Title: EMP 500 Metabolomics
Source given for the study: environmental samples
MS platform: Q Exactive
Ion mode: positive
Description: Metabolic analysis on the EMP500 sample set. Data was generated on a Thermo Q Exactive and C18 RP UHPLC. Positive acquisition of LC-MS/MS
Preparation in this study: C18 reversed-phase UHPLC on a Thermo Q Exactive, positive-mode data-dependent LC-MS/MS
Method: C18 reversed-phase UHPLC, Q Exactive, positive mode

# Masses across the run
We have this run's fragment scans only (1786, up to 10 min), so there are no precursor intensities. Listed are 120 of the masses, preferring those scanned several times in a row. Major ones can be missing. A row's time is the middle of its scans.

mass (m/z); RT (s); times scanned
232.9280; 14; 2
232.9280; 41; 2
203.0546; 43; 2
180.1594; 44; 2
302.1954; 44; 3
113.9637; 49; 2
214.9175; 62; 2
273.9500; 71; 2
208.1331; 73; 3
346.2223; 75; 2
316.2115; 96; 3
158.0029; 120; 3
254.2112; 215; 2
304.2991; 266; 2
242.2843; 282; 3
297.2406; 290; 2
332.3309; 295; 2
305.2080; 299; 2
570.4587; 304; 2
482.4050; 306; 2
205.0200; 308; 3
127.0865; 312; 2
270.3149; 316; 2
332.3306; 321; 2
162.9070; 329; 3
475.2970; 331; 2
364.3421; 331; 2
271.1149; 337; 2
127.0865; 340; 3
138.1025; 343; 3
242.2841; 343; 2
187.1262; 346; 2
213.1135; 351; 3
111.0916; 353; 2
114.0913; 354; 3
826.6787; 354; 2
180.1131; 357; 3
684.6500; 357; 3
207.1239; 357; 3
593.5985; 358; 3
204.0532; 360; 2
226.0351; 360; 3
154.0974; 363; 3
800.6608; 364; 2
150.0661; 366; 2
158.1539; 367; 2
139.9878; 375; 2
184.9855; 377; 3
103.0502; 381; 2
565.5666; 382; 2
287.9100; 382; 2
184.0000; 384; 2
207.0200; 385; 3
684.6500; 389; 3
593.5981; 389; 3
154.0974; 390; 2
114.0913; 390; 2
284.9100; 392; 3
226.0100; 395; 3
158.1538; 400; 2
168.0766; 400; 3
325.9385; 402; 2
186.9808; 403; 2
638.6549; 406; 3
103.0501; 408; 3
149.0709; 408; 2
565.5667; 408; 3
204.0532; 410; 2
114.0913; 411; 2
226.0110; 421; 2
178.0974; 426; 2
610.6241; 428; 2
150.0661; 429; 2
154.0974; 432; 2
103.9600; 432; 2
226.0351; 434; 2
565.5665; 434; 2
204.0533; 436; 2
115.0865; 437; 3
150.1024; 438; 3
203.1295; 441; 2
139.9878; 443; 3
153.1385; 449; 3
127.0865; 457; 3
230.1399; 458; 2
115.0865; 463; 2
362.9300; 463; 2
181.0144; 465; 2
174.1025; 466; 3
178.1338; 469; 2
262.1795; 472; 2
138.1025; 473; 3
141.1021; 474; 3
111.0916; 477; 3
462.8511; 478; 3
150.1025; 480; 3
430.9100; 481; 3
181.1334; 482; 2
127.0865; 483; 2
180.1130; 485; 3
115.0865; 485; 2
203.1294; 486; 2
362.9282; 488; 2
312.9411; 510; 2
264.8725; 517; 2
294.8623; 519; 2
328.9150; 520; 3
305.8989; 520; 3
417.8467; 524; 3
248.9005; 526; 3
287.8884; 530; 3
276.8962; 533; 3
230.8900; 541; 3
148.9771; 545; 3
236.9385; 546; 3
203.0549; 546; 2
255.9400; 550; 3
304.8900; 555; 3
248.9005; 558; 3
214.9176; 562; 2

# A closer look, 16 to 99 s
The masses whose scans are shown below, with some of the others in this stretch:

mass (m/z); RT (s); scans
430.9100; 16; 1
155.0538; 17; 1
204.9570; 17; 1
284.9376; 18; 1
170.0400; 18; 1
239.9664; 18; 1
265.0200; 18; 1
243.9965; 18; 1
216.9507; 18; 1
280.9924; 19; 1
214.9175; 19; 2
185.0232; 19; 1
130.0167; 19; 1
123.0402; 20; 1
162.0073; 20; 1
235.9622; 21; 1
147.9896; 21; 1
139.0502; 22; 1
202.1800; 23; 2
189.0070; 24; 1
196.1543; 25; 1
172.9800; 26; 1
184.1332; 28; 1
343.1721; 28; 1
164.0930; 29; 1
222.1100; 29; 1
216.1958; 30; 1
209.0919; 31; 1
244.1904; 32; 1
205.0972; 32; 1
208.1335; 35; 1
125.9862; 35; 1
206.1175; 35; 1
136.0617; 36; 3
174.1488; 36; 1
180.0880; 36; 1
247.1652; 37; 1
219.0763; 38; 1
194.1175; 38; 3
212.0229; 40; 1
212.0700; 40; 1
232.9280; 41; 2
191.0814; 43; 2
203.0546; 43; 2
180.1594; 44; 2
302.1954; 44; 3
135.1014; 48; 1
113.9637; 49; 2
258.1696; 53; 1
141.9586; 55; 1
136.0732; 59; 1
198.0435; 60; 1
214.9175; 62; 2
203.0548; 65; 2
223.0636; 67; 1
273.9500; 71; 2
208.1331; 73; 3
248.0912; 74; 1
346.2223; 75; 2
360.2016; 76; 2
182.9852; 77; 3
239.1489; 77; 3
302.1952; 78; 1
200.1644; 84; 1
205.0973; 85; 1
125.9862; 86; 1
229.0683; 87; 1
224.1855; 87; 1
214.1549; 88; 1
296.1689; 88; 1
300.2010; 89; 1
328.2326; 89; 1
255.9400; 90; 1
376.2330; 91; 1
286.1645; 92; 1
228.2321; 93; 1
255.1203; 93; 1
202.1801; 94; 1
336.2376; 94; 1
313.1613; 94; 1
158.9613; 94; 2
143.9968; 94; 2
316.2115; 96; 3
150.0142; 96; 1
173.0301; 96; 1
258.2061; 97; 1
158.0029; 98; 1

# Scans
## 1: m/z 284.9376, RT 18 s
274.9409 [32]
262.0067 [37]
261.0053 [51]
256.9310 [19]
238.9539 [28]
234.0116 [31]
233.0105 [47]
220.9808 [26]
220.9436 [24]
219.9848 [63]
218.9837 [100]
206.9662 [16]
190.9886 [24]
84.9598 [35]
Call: Likely inorganic or metal-containing ion. Estimated probability 0.65.

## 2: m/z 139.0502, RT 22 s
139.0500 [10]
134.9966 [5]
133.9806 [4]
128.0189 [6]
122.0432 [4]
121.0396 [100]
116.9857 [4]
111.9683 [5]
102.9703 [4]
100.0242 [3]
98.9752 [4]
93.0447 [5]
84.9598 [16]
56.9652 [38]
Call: Ion C6H7N2O2+, likely [M+H]+ of C6H6N2O2; structure open. Estimated probability 0.97.
Peaks: 93.0447 C5H5N2+; 121.0396 C6H5N2O+; 139.0500 C6H7N2O2+ precursor
Candidates for C6H6N2O2 [M+H]+, with the chance of each: Urocanic acid, O=C(O)C=Cc1cnc[nH]1 (0.28); 2-methanimidoyl-1H-pyrrole-3-carboxylic acid, N=Cc1[nH]ccc1C(=O)O (0.05); 2-aminonicotinic acid, Nc1ncccc1C(=O)O (0.05); other (0.62)

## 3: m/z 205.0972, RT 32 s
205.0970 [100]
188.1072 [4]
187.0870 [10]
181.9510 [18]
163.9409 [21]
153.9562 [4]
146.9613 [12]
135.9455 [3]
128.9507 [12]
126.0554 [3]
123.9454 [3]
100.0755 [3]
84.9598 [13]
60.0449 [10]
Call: Tentative composition C11H13N2O2+. This spectrum alone may not be enough to confirm it.

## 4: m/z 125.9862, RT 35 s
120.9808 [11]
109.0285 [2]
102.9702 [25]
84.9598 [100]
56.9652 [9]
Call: Likely calcium adduct ion: CaC3H4NO2+. Estimated probability 0.65.

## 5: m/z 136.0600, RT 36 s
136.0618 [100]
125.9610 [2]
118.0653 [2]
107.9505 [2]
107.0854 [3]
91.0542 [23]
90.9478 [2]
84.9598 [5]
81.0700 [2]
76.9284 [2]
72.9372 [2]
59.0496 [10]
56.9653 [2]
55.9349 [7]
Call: Composition C4H10NO4+; not identified further. May be an in-source fragment.

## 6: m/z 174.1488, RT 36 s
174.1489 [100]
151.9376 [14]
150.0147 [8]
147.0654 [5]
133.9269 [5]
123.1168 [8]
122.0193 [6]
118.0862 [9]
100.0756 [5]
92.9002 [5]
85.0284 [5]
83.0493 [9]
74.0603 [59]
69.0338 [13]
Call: [M+H]+ of C9H19NO2; probably CC1(C)CC(O)CC(C)(C)N1O or a near isomer. Estimated probability 0.78.
Peaks: 69.0338 C4H5O+; 74.0603 C3H8NO+; 83.0493 C5H7O+; 85.0284 C4H5O2+; 100.0756 C5H10NO+; 118.0862 C5H12NO2+; 174.1489 C9H20NO2+ precursor
Candidates for C9H19NO2 [M+H]+, with the chance of each: CC1(C)CC(O)CC(C)(C)N1O (0.42); 1-methoxy-2,2,5,5-tetramethylpyrrolidin-3-ol, CON1C(C)(C)CC(O)C1(C)C (0.05); 3,3,7,7-tetramethyloxazepan-5-ol, CC1(C)CC(O)CC(C)(C)ON1 (0.03); other (0.50)

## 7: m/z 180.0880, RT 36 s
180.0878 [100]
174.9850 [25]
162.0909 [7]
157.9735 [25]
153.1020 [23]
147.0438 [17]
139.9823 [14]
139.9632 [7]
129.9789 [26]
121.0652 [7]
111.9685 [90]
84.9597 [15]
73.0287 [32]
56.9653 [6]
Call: Tentative composition C6H14NO5+. Some main peaks are unassigned, so the spectrum may be mixed.

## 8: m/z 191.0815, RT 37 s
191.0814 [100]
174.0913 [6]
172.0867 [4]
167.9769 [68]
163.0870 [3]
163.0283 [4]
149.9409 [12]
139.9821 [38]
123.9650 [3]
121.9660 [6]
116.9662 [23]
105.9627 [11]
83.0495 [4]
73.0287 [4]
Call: Likely inorganic or metal-containing ion. Estimated probability 0.80.

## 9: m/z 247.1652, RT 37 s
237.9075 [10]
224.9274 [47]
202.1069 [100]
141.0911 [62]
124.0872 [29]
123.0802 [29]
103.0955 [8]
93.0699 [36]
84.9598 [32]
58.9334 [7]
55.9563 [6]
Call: Ion C11H23N2O4+, likely [M+H]+ of C11H22N2O4; structure open. A better scan would help confirm this. Estimated probability 0.89.
Peaks: 93.0699 C7H9+; 123.0802 C8H11O+; 141.0911 C8H13O2+; 202.1069 C9H16NO4+

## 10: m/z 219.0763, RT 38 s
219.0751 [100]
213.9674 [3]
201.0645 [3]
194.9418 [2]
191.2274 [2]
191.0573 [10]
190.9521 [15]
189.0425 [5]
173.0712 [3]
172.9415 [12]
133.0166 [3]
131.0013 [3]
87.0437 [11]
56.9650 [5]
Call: Tentative composition C11H11N2O3+. Another ion of the same compound would help confirm this.

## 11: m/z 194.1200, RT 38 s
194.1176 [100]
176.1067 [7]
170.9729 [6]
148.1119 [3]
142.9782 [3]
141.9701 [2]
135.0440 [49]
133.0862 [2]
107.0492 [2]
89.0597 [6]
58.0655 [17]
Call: Ion C11H16NO2+, likely [M+H]+ of C11H15NO2; structure open. Estimated probability 0.83.
Peaks: 58.0655 C3H8N+; 107.0492 C7H7O+; 135.0440 C8H7O2+; 148.1119 C10H14N+; 176.1067 C11H14NO+; 194.1176 C11H16NO2+ precursor
Candidates for C11H15NO2 [M+H]+, with the chance of each: Butyl 4-aminobenzoate, CCCCOC(=O)c1ccc(N)cc1 (0.20); pentyl pyridine-4-carboxylate, CCCCCOC(=O)c1ccncc1 (0.04); other (0.76)

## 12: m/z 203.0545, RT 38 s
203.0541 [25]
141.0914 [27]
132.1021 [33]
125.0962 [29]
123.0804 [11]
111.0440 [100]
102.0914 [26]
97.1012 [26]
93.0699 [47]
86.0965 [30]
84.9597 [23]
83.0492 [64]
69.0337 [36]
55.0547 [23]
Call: Small ions: 69.0337 C4H5O+, 55.0547 C4H7+.

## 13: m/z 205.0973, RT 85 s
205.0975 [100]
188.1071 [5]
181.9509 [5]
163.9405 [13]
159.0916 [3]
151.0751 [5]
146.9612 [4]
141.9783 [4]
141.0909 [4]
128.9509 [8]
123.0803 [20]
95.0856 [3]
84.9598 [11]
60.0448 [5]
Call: Ion C11H13N2O2+, likely [M+H]+ of C11H12N2O2; structure open.

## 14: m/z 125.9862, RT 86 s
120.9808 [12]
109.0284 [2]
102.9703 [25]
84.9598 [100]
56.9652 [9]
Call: Likely calcium adduct ion: CaC3H4NO2+. Estimated probability 0.65.

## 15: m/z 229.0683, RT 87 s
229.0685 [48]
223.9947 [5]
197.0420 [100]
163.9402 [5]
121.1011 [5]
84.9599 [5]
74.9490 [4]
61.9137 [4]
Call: Tentative composition C8H14NaO6+. This spectrum alone may not be enough to confirm it. Estimated probability 0.82.
Peaks: 197.0420 C7H10NaO5+; 229.0685 C8H14NaO6+ precursor

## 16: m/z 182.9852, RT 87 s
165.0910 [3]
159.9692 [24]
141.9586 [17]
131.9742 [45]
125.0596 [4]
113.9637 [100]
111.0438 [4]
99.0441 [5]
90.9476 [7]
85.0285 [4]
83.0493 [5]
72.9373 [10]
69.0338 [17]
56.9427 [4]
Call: Likely inorganic or metal-containing ion. Estimated probability 0.80.

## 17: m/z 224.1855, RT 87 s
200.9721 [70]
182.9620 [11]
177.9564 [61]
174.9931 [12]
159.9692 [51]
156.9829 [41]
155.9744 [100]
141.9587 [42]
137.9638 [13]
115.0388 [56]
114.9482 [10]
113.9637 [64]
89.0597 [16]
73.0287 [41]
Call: Tentative composition C10H26NO4+. This spectrum alone may not be enough to confirm it. Some main peaks are unassigned, so the spectrum may be mixed.

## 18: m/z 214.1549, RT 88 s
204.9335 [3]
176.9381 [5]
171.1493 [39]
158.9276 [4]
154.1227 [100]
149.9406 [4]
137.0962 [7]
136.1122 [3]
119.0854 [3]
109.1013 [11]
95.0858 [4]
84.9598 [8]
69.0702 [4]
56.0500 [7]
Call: Tentative composition C10H20N3O2+. Estimated probability 0.82.
Peaks: 56.0500 C3H6N+; 109.1013 C8H13+; 137.0962 C9H13O+; 154.1227 C9H16NO+; 171.1493 C9H19N2O+
Candidates for C10H19N3O2 [M+H]+, with the chance of each: 2-[1-(aminomethyl)cyclohexyl]-N-carbamoylacetamide, NCC1(CC(=O)NC(N)=O)CCCCC1 (0.12); 6-[(4S,5R)-5-methyl-2-oxoimidazolidin-4-yl]hexanamide, CC1NC(=O)NC1CCCCCC(N)=O (0.07); other (0.81)

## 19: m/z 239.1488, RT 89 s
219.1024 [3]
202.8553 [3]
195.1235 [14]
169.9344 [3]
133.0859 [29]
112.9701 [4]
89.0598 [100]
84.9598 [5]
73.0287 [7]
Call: [M+H]+ of C10H22O6, probably pentaethylene glycol, OCCOCCOCCOCCOCCO. Estimated probability 0.85.
Peaks: 73.0287 C3H5O2+; 89.0598 C4H9O2+; 133.0859 C6H13O3+; 195.1235 C8H19O5+
Candidates for C10H22O6 [M+H]+, with the chance of each: pentaethylene glycol, OCCOCCOCCOCCOCCO (0.85); other (0.15)

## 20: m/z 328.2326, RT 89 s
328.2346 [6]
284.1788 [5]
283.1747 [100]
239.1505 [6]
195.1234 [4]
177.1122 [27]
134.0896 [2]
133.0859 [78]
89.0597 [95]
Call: Tentatively CCOCCOCCOCCOCCOCCOCCO (C14H30O7, [M+NH4]+). Estimated probability 0.63.
Peaks: 89.0597 C4H9O2+; 133.0859 C6H13O3+; 177.1122 C8H17O4+; 195.1234 C8H19O5+; 283.1747 C12H27O7+; 328.2346 C14H34NO7+ precursor
Candidates for C14H30O7 [M+NH4]+, with the chance of each: CCOCCOCCOCCOCCOCCOCCO (0.63); other (0.37)

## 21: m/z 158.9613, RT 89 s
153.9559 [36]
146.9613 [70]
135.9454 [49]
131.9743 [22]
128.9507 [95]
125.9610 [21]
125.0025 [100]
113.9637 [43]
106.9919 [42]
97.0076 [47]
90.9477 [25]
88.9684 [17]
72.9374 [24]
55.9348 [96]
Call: Likely salt cluster ion. Estimated probability 0.80.

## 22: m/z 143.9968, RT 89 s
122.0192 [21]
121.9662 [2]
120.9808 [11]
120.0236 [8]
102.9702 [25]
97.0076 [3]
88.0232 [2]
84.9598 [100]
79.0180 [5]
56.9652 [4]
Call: Likely inorganic or metal-containing ion. Estimated probability 0.80.

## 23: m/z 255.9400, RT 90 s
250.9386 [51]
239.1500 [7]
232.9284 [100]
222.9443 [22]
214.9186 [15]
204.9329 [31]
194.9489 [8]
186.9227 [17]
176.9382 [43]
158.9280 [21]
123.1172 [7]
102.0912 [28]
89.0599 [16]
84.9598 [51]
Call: Likely inorganic or metal-containing ion. Estimated probability 0.80.

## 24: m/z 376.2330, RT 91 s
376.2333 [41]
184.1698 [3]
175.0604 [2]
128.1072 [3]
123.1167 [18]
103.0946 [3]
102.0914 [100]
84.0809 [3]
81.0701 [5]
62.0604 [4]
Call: Tentative composition C18H34NO7+. Estimated probability 0.58.
Peaks: 62.0604 C2H8NO+; 81.0701 C6H9+; 102.0914 C5H12NO+; 123.1167 C9H15+; 376.2333 C18H34NO7+ precursor

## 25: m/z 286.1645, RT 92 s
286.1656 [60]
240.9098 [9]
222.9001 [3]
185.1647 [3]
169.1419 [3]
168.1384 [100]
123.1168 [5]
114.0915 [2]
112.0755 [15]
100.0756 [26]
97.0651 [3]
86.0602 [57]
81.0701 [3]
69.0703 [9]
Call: Tentative composition C14H24NO5+. A better scan would help confirm this. Estimated probability 0.56.
Peaks: 69.0703 C5H9+; 86.0602 C4H8NO+; 100.0756 C5H10NO+; 112.0755 C6H10NO+; 123.1168 C9H15+; 168.1384 C10H18NO+; 286.1656 C14H24NO5+ precursor

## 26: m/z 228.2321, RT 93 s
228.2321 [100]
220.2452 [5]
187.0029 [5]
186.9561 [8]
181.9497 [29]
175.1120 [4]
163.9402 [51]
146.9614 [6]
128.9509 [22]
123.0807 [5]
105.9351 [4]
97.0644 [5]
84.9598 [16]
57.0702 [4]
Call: Likely inorganic or metal-containing ion. Estimated probability 0.80.

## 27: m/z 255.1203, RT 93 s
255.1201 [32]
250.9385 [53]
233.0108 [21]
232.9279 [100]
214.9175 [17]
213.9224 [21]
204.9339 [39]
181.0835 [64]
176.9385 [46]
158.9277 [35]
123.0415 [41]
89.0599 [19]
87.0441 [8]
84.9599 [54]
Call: Likely inorganic or metal-containing ion. Estimated probability 0.80.

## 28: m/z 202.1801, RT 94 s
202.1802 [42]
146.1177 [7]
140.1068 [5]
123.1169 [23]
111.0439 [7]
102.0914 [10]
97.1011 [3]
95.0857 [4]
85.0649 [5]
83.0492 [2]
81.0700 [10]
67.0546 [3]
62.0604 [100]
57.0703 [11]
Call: [M+H]+ of C11H23NO2, probably 4-Hydroxy-1-(2-hydroxyethyl)-2,2,6,6-tetramethylpiperidine, CC1(C)CC(O)CC(C)(C)N1CCO. Estimated probability 0.85.
Peaks: 57.0703 C4H9+; 62.0604 C2H8NO+; 81.0700 C6H9+; 85.0649 C5H9O+; 95.0857 C7H11+; 102.0914 C5H12NO+; 123.1169 C9H15+; 140.1068 C8H14NO+; 146.1177 C7H16NO2+; 202.1802 C11H24NO2+ precursor
Candidates for C11H23NO2 [M+H]+, with the chance of each: 4-Hydroxy-1-(2-hydroxyethyl)-2,2,6,6-tetramethylpiperidine, CC1(C)CC(O)CC(C)(C)N1CCO (0.85); other (0.15)

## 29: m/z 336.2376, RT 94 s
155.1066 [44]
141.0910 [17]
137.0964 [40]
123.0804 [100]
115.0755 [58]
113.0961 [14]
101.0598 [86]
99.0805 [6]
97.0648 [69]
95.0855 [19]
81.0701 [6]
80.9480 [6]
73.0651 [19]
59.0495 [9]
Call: Ion C16H34NO6+, likely [M+NH4]+ of C16H30O6; structure open. Estimated probability 0.87.
Peaks: 59.0495 C3H7O+; 73.0651 C4H9O+; 81.0701 C6H9+; 95.0855 C7H11+; 97.0648 C6H9O+; 99.0805 C6H11O+; 101.0598 C5H9O2+; 113.0961 C7H13O+; 115.0755 C6H11O2+; 123.0804 C8H11O+; 137.0964 C9H13O+; 141.0910 C8H13O2+; 155.1066 C9H15O2+

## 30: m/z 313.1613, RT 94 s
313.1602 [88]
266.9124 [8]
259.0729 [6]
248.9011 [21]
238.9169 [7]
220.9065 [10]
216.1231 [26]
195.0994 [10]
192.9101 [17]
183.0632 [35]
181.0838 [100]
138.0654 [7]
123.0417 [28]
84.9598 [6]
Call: Ion C14H26NaO6+, likely [M+Na]+ of C14H26O6; structure open. Estimated probability 0.74.
Peaks: 123.0417 C5H8NaO2+; 181.0838 C8H14NaO3+; 183.0632 C7H12NaO4+; 195.0994 C9H16NaO3+; 313.1602 C14H26NaO6+ precursor

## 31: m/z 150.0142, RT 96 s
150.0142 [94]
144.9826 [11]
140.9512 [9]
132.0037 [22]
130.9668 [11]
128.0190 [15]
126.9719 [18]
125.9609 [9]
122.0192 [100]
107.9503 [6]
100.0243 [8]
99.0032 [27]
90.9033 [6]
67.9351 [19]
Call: Neutral losses: H2O to 132.0037, CO to 122.0192.

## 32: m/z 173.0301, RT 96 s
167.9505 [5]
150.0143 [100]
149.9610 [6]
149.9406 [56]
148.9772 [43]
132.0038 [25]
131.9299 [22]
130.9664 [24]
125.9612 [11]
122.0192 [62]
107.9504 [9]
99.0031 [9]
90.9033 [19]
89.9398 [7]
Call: Likely inorganic or metal-containing ion. Estimated probability 0.80.

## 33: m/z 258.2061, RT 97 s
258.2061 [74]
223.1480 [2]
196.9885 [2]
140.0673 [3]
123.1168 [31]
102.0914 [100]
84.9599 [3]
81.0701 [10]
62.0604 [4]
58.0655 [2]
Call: Ion C14H28NO3+, likely [M+H]+ of C14H27NO3; structure open. Estimated probability 0.76.
Peaks: 62.0604 C2H8NO+; 81.0701 C6H9+; 102.0914 C5H12NO+; 123.1168 C9H15+; 258.2061 C14H28NO3+ precursor
Candidates for C14H27NO3 [M+H]+, with the chance of each: CCC(=O)OC1CC(C)(C)N(CCO)C(C)(C)C1 (in silico) (0.06); CCOC(=O)C1CC(C)(C)N(CCO)C(C)(C)C1 (0.06); other (0.88)

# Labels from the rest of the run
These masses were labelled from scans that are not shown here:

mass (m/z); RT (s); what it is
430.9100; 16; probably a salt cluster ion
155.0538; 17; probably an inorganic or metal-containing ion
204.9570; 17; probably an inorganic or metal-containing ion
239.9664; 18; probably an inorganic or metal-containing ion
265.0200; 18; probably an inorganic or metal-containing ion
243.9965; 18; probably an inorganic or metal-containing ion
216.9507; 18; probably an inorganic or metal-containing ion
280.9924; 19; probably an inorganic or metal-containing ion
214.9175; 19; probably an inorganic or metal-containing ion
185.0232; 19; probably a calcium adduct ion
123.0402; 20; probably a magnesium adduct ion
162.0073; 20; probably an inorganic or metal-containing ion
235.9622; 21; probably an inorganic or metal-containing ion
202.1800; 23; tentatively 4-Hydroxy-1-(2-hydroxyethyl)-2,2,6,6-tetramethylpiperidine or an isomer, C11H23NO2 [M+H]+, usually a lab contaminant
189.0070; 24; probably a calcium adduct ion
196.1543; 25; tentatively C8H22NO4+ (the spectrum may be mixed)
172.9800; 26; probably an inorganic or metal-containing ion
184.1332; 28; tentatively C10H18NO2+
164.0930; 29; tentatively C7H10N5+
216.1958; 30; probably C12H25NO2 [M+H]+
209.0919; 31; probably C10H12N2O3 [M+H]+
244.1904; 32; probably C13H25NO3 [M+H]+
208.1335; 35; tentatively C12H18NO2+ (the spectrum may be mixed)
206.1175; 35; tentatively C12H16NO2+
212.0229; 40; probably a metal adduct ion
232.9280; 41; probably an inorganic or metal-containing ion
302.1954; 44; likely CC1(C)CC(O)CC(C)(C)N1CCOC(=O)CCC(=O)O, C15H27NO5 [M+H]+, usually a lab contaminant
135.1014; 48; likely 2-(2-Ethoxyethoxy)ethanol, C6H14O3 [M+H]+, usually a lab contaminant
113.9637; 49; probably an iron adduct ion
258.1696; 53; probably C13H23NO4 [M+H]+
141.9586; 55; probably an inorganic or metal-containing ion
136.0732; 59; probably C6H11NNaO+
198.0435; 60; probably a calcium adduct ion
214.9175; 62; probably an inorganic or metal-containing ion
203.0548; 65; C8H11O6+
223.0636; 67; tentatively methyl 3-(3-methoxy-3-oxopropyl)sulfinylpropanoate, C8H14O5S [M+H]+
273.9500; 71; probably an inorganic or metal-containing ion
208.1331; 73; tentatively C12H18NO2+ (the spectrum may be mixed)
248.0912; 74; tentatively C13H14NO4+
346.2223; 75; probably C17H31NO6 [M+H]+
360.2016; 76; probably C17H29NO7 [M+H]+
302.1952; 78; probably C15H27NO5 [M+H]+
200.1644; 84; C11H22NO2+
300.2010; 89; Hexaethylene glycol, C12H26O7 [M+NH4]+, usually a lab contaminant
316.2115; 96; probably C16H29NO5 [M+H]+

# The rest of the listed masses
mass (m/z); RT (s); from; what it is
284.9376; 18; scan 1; probably an inorganic or metal-containing ion
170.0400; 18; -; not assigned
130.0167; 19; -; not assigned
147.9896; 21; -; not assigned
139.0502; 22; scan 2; probably C6H6N2O2 [M+H]+
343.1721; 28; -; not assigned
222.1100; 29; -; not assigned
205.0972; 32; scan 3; tentatively C11H13N2O2+
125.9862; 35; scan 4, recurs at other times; probably a calcium adduct ion (perhaps background, or a peak's tail)
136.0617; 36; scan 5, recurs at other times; probably C4H10NO4+ (perhaps background, or a peak's tail)
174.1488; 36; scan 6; likely CC1(C)CC(O)CC(C)(C)N1O or an isomer, C9H19NO2 [M+H]+
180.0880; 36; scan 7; tentatively C6H14NO5+ (the spectrum may be mixed)
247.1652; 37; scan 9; probably C11H22N2O4 [M+H]+
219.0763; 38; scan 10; tentatively C11H11N2O3+
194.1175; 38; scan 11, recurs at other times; probably C11H15NO2 [M+H]+ (perhaps background, or a peak's tail)
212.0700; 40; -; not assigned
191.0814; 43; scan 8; probably an inorganic or metal-containing ion
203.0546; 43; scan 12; not assigned
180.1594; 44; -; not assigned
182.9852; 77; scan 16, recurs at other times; probably an inorganic or metal-containing ion (perhaps background, or a peak's tail)
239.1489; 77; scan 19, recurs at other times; likely pentaethylene glycol, C10H22O6 [M+H]+, usually a lab contaminant (perhaps background, or a peak's tail)
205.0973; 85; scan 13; probably C11H12N2O2 [M+H]+
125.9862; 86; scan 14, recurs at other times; probably a calcium adduct ion (perhaps background, or a peak's tail)
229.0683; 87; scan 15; tentatively C8H14NaO6+
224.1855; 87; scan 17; tentatively C10H26NO4+ (the spectrum may be mixed)
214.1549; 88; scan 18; tentatively C10H20N3O2+
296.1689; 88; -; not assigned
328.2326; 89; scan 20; tentatively CCOCCOCCOCCOCCOCCOCCO, C14H30O7 [M+NH4]+, usually a lab contaminant
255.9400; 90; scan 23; probably an inorganic or metal-containing ion
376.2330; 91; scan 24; tentatively C18H34NO7+
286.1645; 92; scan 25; tentatively C14H24NO5+
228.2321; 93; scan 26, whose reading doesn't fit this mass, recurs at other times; not assigned (perhaps background, or a peak's tail)
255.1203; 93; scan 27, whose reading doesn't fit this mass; not assigned
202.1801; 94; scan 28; likely 4-Hydroxy-1-(2-hydroxyethyl)-2,2,6,6-tetramethylpiperidine, C11H23NO2 [M+H]+, usually a lab contaminant
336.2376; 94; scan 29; probably C16H30O6 [M+NH4]+
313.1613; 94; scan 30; probably C14H26O6 [M+Na]+
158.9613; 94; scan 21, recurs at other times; probably a salt cluster ion (perhaps background, or a peak's tail)
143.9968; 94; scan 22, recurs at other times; probably an inorganic or metal-containing ion (perhaps background, or a peak's tail)
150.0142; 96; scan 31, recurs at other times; not assigned (perhaps background, or a peak's tail)
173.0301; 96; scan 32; probably an inorganic or metal-containing ion
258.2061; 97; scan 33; probably C14H27NO3 [M+H]+
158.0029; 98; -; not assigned